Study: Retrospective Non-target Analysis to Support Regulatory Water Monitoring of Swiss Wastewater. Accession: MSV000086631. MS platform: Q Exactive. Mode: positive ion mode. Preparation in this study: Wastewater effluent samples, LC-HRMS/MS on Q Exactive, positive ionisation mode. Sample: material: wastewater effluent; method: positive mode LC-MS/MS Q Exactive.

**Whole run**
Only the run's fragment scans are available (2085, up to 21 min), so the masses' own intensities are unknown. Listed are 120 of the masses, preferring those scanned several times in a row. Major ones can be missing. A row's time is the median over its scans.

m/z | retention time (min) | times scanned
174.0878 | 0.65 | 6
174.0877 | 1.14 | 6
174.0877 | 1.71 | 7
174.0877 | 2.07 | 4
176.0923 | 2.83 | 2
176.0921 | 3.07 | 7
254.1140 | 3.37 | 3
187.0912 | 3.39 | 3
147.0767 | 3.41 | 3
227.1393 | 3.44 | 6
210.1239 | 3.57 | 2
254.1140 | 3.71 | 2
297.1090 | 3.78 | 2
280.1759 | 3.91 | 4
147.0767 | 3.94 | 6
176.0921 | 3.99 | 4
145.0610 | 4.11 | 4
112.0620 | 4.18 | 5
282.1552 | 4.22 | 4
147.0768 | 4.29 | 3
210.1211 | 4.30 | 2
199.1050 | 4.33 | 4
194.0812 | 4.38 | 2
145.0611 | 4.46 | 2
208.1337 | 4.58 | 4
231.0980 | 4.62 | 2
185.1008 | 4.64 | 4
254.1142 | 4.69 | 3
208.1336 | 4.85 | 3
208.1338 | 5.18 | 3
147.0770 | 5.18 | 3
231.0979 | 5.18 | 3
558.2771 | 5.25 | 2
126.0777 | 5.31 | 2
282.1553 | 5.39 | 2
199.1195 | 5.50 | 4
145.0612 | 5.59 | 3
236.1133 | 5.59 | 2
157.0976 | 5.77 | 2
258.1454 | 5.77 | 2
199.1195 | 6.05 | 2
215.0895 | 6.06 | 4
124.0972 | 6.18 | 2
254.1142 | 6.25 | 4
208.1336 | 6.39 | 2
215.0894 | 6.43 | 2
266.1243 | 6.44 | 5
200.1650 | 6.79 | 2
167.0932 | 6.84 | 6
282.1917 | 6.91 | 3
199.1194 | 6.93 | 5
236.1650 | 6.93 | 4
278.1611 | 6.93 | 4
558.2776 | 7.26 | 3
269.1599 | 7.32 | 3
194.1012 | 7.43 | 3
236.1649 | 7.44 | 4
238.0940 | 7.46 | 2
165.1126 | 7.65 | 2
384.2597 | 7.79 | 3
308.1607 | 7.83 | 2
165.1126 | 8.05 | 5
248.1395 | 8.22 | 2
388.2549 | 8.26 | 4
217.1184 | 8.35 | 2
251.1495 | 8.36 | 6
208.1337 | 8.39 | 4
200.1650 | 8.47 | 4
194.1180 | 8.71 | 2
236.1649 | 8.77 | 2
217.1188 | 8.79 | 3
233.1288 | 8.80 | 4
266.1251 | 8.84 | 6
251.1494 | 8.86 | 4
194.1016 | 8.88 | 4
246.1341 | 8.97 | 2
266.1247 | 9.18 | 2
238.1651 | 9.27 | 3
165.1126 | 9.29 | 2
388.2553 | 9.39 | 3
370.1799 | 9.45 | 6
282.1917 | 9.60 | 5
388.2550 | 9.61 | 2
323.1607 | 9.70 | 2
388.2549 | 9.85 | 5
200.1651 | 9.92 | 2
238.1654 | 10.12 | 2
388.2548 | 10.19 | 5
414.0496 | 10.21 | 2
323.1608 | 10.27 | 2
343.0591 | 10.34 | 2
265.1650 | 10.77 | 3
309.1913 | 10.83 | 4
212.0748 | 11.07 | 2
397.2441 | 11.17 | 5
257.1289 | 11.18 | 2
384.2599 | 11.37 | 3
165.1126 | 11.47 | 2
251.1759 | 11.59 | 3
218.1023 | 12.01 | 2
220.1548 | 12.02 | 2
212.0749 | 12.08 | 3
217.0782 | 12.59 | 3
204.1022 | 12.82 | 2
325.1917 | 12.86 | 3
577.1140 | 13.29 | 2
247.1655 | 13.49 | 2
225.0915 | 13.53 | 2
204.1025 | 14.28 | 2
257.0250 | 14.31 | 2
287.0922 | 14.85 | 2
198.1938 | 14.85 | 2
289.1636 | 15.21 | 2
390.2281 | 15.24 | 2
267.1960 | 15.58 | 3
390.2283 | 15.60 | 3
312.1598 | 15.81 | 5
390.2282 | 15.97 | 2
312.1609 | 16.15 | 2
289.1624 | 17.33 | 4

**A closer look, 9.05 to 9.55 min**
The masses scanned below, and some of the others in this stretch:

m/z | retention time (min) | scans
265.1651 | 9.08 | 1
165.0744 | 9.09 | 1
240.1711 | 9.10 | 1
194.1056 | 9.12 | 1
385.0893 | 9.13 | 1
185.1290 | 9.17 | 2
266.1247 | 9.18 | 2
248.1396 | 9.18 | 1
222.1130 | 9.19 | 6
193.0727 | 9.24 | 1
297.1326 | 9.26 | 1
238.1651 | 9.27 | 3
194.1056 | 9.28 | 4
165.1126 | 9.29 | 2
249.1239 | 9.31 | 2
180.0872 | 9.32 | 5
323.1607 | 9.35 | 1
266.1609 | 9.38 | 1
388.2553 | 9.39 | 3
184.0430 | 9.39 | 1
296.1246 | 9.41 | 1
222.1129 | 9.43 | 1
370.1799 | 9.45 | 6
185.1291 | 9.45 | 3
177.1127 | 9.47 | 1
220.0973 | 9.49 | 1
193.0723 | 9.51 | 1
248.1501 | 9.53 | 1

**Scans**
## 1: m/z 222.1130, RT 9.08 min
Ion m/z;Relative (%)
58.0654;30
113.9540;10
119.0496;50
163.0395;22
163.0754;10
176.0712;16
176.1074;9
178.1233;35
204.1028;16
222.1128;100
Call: Ion formula C12H16NO3+; adduct and structure open.
Assigned peaks: 222.1128 precursor; 204.1028 C12H14NO2+ (loss of H2O); 178.1233 C11H16NO+ (loss of CO2); 176.1074 C11H14NO+ (loss of CH2O2); 176.0712 C10H10NO2+ (loss of C2H6O); 163.0754 C10H11O2+ (loss of C2H5NO); 163.0395 C9H7O3+ (loss of C3H9N); 119.0496 C8H7O+; 58.0654 C3H8N+

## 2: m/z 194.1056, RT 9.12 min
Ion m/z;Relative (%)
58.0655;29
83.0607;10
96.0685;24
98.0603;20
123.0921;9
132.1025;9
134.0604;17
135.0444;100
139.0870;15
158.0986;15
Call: Small ions: 139.0870 C7H11N2O+, 123.0921 C7H11N2+, 83.0607 C4H7N2+, 58.0655 C3H8N+.

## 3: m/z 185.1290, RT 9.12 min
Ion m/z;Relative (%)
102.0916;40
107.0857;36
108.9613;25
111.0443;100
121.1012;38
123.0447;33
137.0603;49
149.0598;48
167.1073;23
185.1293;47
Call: Best ion formula, uncertain: C9H17N2O2+.
Assigned peaks: 185.1293 precursor; 111.0443 C6H7O2+ (loss of C3H10N2); 107.0857 C8H11+ (loss of CH6N2O2); 102.0916 C5H12NO+ (loss of C4H5NO)

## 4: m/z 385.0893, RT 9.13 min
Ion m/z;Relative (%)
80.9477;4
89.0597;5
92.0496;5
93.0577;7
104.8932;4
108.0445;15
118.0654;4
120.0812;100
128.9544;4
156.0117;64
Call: Best ion formula, uncertain: C16H21N2O5S2+.
Assigned peaks: 156.0117 C6H6NO2S+; 120.0812 C8H10N+; 118.0654 C8H8N+; 108.0445 C6H6NO+; 92.0496 C6H6N+; 89.0597 C4H9O2+
Ranked candidates for C16H20N2O5S2 [M+H]+: 4-[2-[2-(4-aminophenyl)sulfonylethoxy]ethylsulfonyl]aniline, Nc1ccc(S(=O)(=O)CCOCCS(=O)(=O)c2ccc(N)cc2)cc1 (0.46); other (0.54)

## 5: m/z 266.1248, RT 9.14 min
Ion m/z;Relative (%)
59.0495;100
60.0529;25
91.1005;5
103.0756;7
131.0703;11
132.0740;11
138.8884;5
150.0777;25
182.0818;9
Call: C11H16N5O3+; most likely C11H15N5O3 as [M+H]+. No structure assigned. A better scan would help confirm this.
Assigned peaks: 182.0818 C9H12NO3+ (loss of C2H4N4); 150.0777 C6H8N5+; 131.0703 C6H11O3+; 103.0756 C5H11O2+; 59.0495 C3H7O+
Ranked candidates for C11H15N5O3 [M+H]+: N6-Methyl-deoxyadenosine, CNc1ncnc2c1ncn2C1CC(O)C(CO)O1 (0.18); other (0.82)

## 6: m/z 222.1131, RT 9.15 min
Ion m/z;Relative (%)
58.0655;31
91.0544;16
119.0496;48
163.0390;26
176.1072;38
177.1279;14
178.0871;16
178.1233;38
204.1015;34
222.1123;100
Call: Ion formula C12H16NO3+; adduct and structure open.
Assigned peaks: 222.1123 precursor; 178.1233 C11H16NO+ (loss of CO2); 178.0871 C10H12NO2+ (loss of C2H4O); 176.1072 C11H14NO+ (loss of CH2O2); 163.0390 C9H7O3+ (loss of C3H9N); 119.0496 C8H7O+; 91.0544 C7H7+; 58.0655 C3H8N+

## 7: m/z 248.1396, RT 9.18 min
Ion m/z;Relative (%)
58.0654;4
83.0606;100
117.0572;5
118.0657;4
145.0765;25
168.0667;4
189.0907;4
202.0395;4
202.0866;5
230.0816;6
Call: Candidate ion formulas, none certain: C13H18N3O2+ 0.31. Small ions: 145.0765 C9H9N2+, 83.0606 C4H7N2+.

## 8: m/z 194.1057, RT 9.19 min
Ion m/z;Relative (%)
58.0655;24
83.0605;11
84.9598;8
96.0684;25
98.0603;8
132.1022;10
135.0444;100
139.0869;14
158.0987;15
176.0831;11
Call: Small ions: 139.0869 C7H11N2O+, 83.0605 C4H7N2+, 58.0655 C3H8N+.

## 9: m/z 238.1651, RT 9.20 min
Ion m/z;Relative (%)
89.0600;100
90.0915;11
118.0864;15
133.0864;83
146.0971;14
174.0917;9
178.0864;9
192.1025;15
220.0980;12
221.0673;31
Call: C10H24NO5+; most likely C10H23NO5 as [M+H]+. No structure assigned. A better scan would help confirm this.
Assigned peaks: 133.0864 C6H13O3+; 118.0864 C5H12NO2+; 90.0915 C4H12NO+; 89.0600 C4H9O2+
Ranked candidates for C10H23NO5 [M+H]+: 2-[2-[2-[2-(2-aminoethoxy)ethoxy]ethoxy]ethoxy]ethanol, NCCOCCOCCOCCOCCO (0.06); OCCNCCOCCOCCOCCO (0.06); other (0.88)

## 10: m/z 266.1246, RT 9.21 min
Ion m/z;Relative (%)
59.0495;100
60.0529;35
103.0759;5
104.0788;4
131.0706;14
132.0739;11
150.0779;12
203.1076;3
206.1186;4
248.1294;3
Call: Small ions: 150.0779 C6H8N5+, 131.0706 C6H11O3+, 103.0759 C5H11O2+, 59.0495 C3H7O+.

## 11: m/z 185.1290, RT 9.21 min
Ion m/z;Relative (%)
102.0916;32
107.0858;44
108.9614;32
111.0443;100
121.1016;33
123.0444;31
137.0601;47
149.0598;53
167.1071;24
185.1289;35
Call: Best ion formula, uncertain: C9H17N2O2+.
Assigned peaks: 185.1289 precursor; 111.0443 C6H7O2+ (loss of C3H10N2); 107.0858 C8H11+ (loss of CH6N2O2); 102.0916 C5H12NO+ (loss of C4H5NO)

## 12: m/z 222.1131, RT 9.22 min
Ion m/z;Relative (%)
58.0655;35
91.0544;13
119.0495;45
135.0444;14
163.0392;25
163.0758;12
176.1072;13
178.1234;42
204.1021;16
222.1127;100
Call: Ion formula C12H16NO3+; adduct and structure open.
Assigned peaks: 222.1127 precursor; 204.1021 C12H14NO2+ (loss of H2O); 178.1234 C11H16NO+ (loss of CO2); 176.1072 C11H14NO+ (loss of CH2O2); 163.0758 C10H11O2+ (loss of C2H5NO); 163.0392 C9H7O3+ (loss of C3H9N); 135.0444 C8H7O2+ (loss of C4H9NO); 119.0495 C8H7O+; 91.0544 C7H7+; 58.0655 C3H8N+

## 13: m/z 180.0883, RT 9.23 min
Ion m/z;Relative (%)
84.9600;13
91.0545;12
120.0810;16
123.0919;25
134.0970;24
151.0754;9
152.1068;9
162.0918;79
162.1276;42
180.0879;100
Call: Small ions: 134.0970 C9H12N+, 123.0919 C7H11N2+, 120.0810 C8H10N+. Often a marker: 120.0810 (phenylalanine immonium); isomers are possible.

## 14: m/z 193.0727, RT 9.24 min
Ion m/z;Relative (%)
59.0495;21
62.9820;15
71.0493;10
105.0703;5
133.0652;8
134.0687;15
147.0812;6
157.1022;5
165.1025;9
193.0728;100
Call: Small ions: 71.0493 C4H7O+, 59.0495 C3H7O+.

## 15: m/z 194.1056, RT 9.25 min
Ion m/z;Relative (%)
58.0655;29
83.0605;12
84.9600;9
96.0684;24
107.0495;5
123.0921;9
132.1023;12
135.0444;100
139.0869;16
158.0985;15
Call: Small ions: 139.0869 C7H11N2O+, 123.0921 C7H11N2+, 83.0605 C4H7N2+, 58.0655 C3H8N+.

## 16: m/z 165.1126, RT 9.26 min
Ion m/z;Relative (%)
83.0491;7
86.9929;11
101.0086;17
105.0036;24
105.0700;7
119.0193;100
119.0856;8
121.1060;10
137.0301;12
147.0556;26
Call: Best ion formula, uncertain: C7H17O4+. A better scan would help confirm this. Much of the strong signal is not assigned to this ion.

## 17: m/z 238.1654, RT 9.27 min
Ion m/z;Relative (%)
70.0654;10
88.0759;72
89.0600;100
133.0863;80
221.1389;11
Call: Ion formula C10H24NO5+; adduct and structure open.
Assigned peaks: 221.1389 C10H21O5+ (loss of NH3); 133.0863 C6H13O3+; 89.0600 C4H9O2+; 88.0759 C4H10NO+; 70.0654 C4H8N+

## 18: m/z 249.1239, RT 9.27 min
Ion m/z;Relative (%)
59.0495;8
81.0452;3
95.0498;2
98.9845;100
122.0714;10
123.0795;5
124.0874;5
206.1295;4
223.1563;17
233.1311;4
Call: Small ions: 59.0495 C3H7O+.

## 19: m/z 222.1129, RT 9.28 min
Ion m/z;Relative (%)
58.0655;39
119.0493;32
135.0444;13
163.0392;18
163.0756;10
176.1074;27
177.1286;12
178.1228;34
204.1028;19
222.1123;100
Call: Ion formula C12H16NO3+; adduct and structure open.
Assigned peaks: 222.1123 precursor; 204.1028 C12H14NO2+ (loss of H2O); 178.1228 C11H16NO+ (loss of CO2); 176.1074 C11H14NO+ (loss of CH2O2); 163.0756 C10H11O2+ (loss of C2H5NO); 163.0392 C9H7O3+ (loss of C3H9N); 135.0444 C8H7O2+ (loss of C4H9NO); 119.0493 C8H7O+; 58.0655 C3H8N+

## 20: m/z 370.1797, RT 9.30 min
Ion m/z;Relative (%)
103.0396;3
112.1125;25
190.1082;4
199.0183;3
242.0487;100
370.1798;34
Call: [M+H]+ of C17H27N3O4S: Amisulpride, CCN1CCCC1CNC(=O)c1cc(S(=O)(=O)CC)c(N)cc1OC. Class: Benzene and substituted derivatives.
Assigned peaks: 370.1798 precursor; 242.0487 C10H12NO4S+ (*C(=O)c1cc(S(=O)(=O)CC)c(N)cc1OC); 190.1082 C8H16NO4+; 112.1125 C7H14N+ (*CC1CCCN1CC)
Ranked candidates for C17H27N3O4S [M+H]+: Amisulpride, CCN1CCCC1CNC(=O)c1cc(S(=O)(=O)CC)c(N)cc1OC (0.90); other (0.10)

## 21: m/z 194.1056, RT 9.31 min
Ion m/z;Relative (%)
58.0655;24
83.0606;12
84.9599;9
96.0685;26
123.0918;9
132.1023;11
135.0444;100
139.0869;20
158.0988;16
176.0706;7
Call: Small ions: 139.0869 C7H11N2O+, 123.0918 C7H11N2+, 83.0606 C4H7N2+, 58.0655 C3H8N+.

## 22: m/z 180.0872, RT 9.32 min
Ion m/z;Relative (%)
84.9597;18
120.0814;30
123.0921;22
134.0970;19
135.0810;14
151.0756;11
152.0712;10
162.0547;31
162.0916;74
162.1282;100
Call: No confident match or formula.

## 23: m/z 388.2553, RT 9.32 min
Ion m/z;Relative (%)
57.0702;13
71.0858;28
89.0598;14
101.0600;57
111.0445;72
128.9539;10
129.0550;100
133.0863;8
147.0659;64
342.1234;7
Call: Probably not a sample metabolite as such: magnesium adduct ion, MgC18H38NO6+.

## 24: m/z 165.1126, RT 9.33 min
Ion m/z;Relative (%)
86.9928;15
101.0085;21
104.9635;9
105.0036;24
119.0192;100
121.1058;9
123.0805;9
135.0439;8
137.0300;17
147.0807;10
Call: Best ion formula, uncertain: C7H17O4+. A better scan would help confirm this. Much of the strong signal is not assigned to this ion.

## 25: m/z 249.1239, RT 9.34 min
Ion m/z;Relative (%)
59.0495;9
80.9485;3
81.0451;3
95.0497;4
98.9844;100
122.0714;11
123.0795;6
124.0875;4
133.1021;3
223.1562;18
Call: Small ions: 59.0495 C3H7O+.

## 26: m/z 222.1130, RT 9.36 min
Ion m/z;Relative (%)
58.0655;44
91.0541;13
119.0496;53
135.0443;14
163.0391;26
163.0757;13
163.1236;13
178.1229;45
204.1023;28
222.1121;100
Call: Ion formula C12H16NO3+; adduct and structure open.
Assigned peaks: 222.1121 precursor; 204.1023 C12H14NO2+ (loss of H2O); 178.1229 C11H16NO+ (loss of CO2); 163.0757 C10H11O2+ (loss of C2H5NO); 163.0391 C9H7O3+ (loss of C3H9N); 135.0443 C8H7O2+ (loss of C4H9NO); 119.0496 C8H7O+; 91.0541 C7H7+; 58.0655 C3H8N+

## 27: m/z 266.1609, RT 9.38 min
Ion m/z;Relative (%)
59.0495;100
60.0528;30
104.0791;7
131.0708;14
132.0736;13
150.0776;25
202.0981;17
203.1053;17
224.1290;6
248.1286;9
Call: Best ion formula, uncertain: C11H24NO6+. This spectrum alone may not be enough to confirm it.
Assigned peaks: 131.0708 C6H11O3+; 59.0495 C3H7O+

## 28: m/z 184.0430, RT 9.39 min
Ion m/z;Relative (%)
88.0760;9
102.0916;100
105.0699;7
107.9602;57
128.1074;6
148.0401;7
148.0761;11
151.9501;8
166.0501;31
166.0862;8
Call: Small ions: 105.0699 C8H9+.

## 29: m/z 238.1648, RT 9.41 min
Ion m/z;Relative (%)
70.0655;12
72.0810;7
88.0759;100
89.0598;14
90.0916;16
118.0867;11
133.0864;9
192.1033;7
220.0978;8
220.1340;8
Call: C10H24NO5+; most likely C10H23NO5 as [M+H]+. No structure assigned.
Assigned peaks: 133.0864 C6H13O3+; 118.0867 C5H12NO2+; 90.0916 C4H12NO+; 89.0598 C4H9O2+; 88.0759 C4H10NO+; 72.0810 C4H10N+; 70.0655 C4H8N+
Ranked candidates for C10H23NO5 [M+H]+: 2-[2-[2-[2-(2-aminoethoxy)ethoxy]ethoxy]ethoxy]ethanol, NCCOCCOCCOCCOCCO (0.07); OCCNCCOCCOCCOCCO (0.06); other (0.87)

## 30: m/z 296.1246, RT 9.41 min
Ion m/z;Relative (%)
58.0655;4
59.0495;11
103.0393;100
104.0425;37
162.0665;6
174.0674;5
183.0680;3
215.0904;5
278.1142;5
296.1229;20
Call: Small ions: 103.0393 C4H7O3+, 59.0495 C3H7O+.

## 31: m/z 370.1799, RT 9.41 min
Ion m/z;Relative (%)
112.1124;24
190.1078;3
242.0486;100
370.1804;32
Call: Neutral formula C17H27N3O4S ([M+H]+); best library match Amisulpride, SMILES CCN1CCCC1CNC(=O)c1cc(S(=O)(=O)CC)c(N)cc1OC.
Assigned peaks: 370.1804 precursor; 242.0486 C10H12NO4S+ (*C(=O)c1cc(S(=O)(=O)CC)c(N)cc1OC); 112.1124 C7H14N+ (*CC1CCCN1CC)

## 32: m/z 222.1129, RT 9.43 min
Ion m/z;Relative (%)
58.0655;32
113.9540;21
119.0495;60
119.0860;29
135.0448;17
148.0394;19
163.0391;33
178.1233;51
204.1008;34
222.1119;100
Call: Ion formula C12H16NO3+; adduct and structure open.
Assigned peaks: 222.1119 precursor; 178.1233 C11H16NO+ (loss of CO2); 163.0391 C9H7O3+ (loss of C3H9N); 148.0394 C8H6NO2+ (loss of C4H10O); 135.0448 C8H7O2+ (loss of C4H9NO); 119.0860 C9H11+; 119.0495 C8H7O+; 58.0655 C3H8N+

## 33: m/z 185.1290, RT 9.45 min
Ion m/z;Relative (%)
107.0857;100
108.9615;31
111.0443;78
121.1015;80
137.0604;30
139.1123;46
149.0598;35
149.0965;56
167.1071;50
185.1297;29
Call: Best ion formula, uncertain: C9H17N2O2+. A better scan would help confirm this.
Assigned peaks: 185.1297 precursor; 111.0443 C6H7O2+ (loss of C3H10N2); 107.0857 C8H11+ (loss of CH6N2O2)

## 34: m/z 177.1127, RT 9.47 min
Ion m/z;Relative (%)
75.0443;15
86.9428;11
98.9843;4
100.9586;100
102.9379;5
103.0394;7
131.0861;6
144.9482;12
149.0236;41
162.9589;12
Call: Small ions: 103.0394 C4H7O3+, 75.0443 C3H7O2+.

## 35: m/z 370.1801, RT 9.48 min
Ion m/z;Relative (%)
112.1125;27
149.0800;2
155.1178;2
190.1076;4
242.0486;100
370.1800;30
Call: [M+H]+ of C17H27N3O4S: Amisulpride, CCN1CCCC1CNC(=O)c1cc(S(=O)(=O)CC)c(N)cc1OC. Class: Benzene and substituted derivatives.
Assigned peaks: 370.1800 precursor; 242.0486 C10H12NO4S+ (*C(=O)c1cc(S(=O)(=O)CC)c(N)cc1OC); 190.1076 C8H16NO4+; 112.1125 C7H14N+ (*CC1CCCN1CC)
Ranked candidates for C17H27N3O4S [M+H]+: Amisulpride, CCN1CCCC1CNC(=O)c1cc(S(=O)(=O)CC)c(N)cc1OC (0.90); other (0.10)

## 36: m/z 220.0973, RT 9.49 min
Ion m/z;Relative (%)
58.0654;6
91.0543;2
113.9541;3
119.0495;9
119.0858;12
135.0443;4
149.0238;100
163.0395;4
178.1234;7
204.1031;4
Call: Best ion formula, uncertain: C12H14NO3+. This spectrum alone may not be enough to confirm it.
Assigned peaks: 163.0395 C9H7O3+ (loss of C3H7N); 149.0238 C8H5O3+ (loss of C4H9N); 119.0858 C9H11+; 119.0495 C8H7O+; 58.0654 C3H8N+

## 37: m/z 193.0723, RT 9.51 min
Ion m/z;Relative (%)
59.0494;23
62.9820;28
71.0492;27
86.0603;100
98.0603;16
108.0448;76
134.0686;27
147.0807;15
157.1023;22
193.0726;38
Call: Candidate ion formulas, none certain: C8H9N4O2+ 0.35. Small ions: 108.0448 C6H6NO+, 98.0603 C5H8NO+, 86.0603 C4H8NO+, 71.0492 C4H7O+, 59.0494 C3H7O+.

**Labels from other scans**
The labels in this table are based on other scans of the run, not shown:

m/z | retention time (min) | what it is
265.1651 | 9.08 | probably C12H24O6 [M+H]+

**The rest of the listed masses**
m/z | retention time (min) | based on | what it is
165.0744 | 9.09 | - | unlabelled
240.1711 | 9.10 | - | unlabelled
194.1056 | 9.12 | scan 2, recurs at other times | unlabelled (perhaps background, or a peak's tail)
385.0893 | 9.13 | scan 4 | tentatively C16H21N2O5S2+
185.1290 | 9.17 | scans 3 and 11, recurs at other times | tentatively C9H17N2O2+ (perhaps background, or a peak's tail)
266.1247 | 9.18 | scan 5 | probably C11H15N5O3 [M+H]+
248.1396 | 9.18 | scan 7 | unlabelled
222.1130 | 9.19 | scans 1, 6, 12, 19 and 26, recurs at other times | C12H16NO3+ (perhaps background, or a peak's tail)
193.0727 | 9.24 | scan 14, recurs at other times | unlabelled (perhaps background, or a peak's tail)
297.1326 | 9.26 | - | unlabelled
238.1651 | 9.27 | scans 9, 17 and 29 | probably C10H23NO5 [M+H]+
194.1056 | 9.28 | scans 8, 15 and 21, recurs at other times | unlabelled (perhaps background, or a peak's tail)
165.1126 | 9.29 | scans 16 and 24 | tentatively C7H17O4+ (the spectrum may be mixed)
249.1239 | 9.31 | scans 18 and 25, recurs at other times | unlabelled (perhaps background, or a peak's tail)
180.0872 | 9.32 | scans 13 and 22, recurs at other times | unlabelled (perhaps background, or a peak's tail)
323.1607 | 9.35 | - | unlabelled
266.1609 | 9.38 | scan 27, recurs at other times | tentatively C11H24NO6+ (perhaps background, or a peak's tail)
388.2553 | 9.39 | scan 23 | probably a magnesium adduct ion
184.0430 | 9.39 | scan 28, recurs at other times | unlabelled (perhaps background, or a peak's tail)
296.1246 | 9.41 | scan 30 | unlabelled
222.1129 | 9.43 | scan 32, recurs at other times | C12H16NO3+ (perhaps background, or a peak's tail)
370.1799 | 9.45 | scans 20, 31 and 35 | Amisulpride, C17H27N3O4S [M+H]+
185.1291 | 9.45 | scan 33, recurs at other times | tentatively C9H17N2O2+ (perhaps background, or a peak's tail)
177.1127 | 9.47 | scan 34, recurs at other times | unlabelled (perhaps background, or a peak's tail)
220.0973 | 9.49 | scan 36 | tentatively C12H14NO3+
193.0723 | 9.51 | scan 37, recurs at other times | unlabelled (perhaps background, or a peak's tail)
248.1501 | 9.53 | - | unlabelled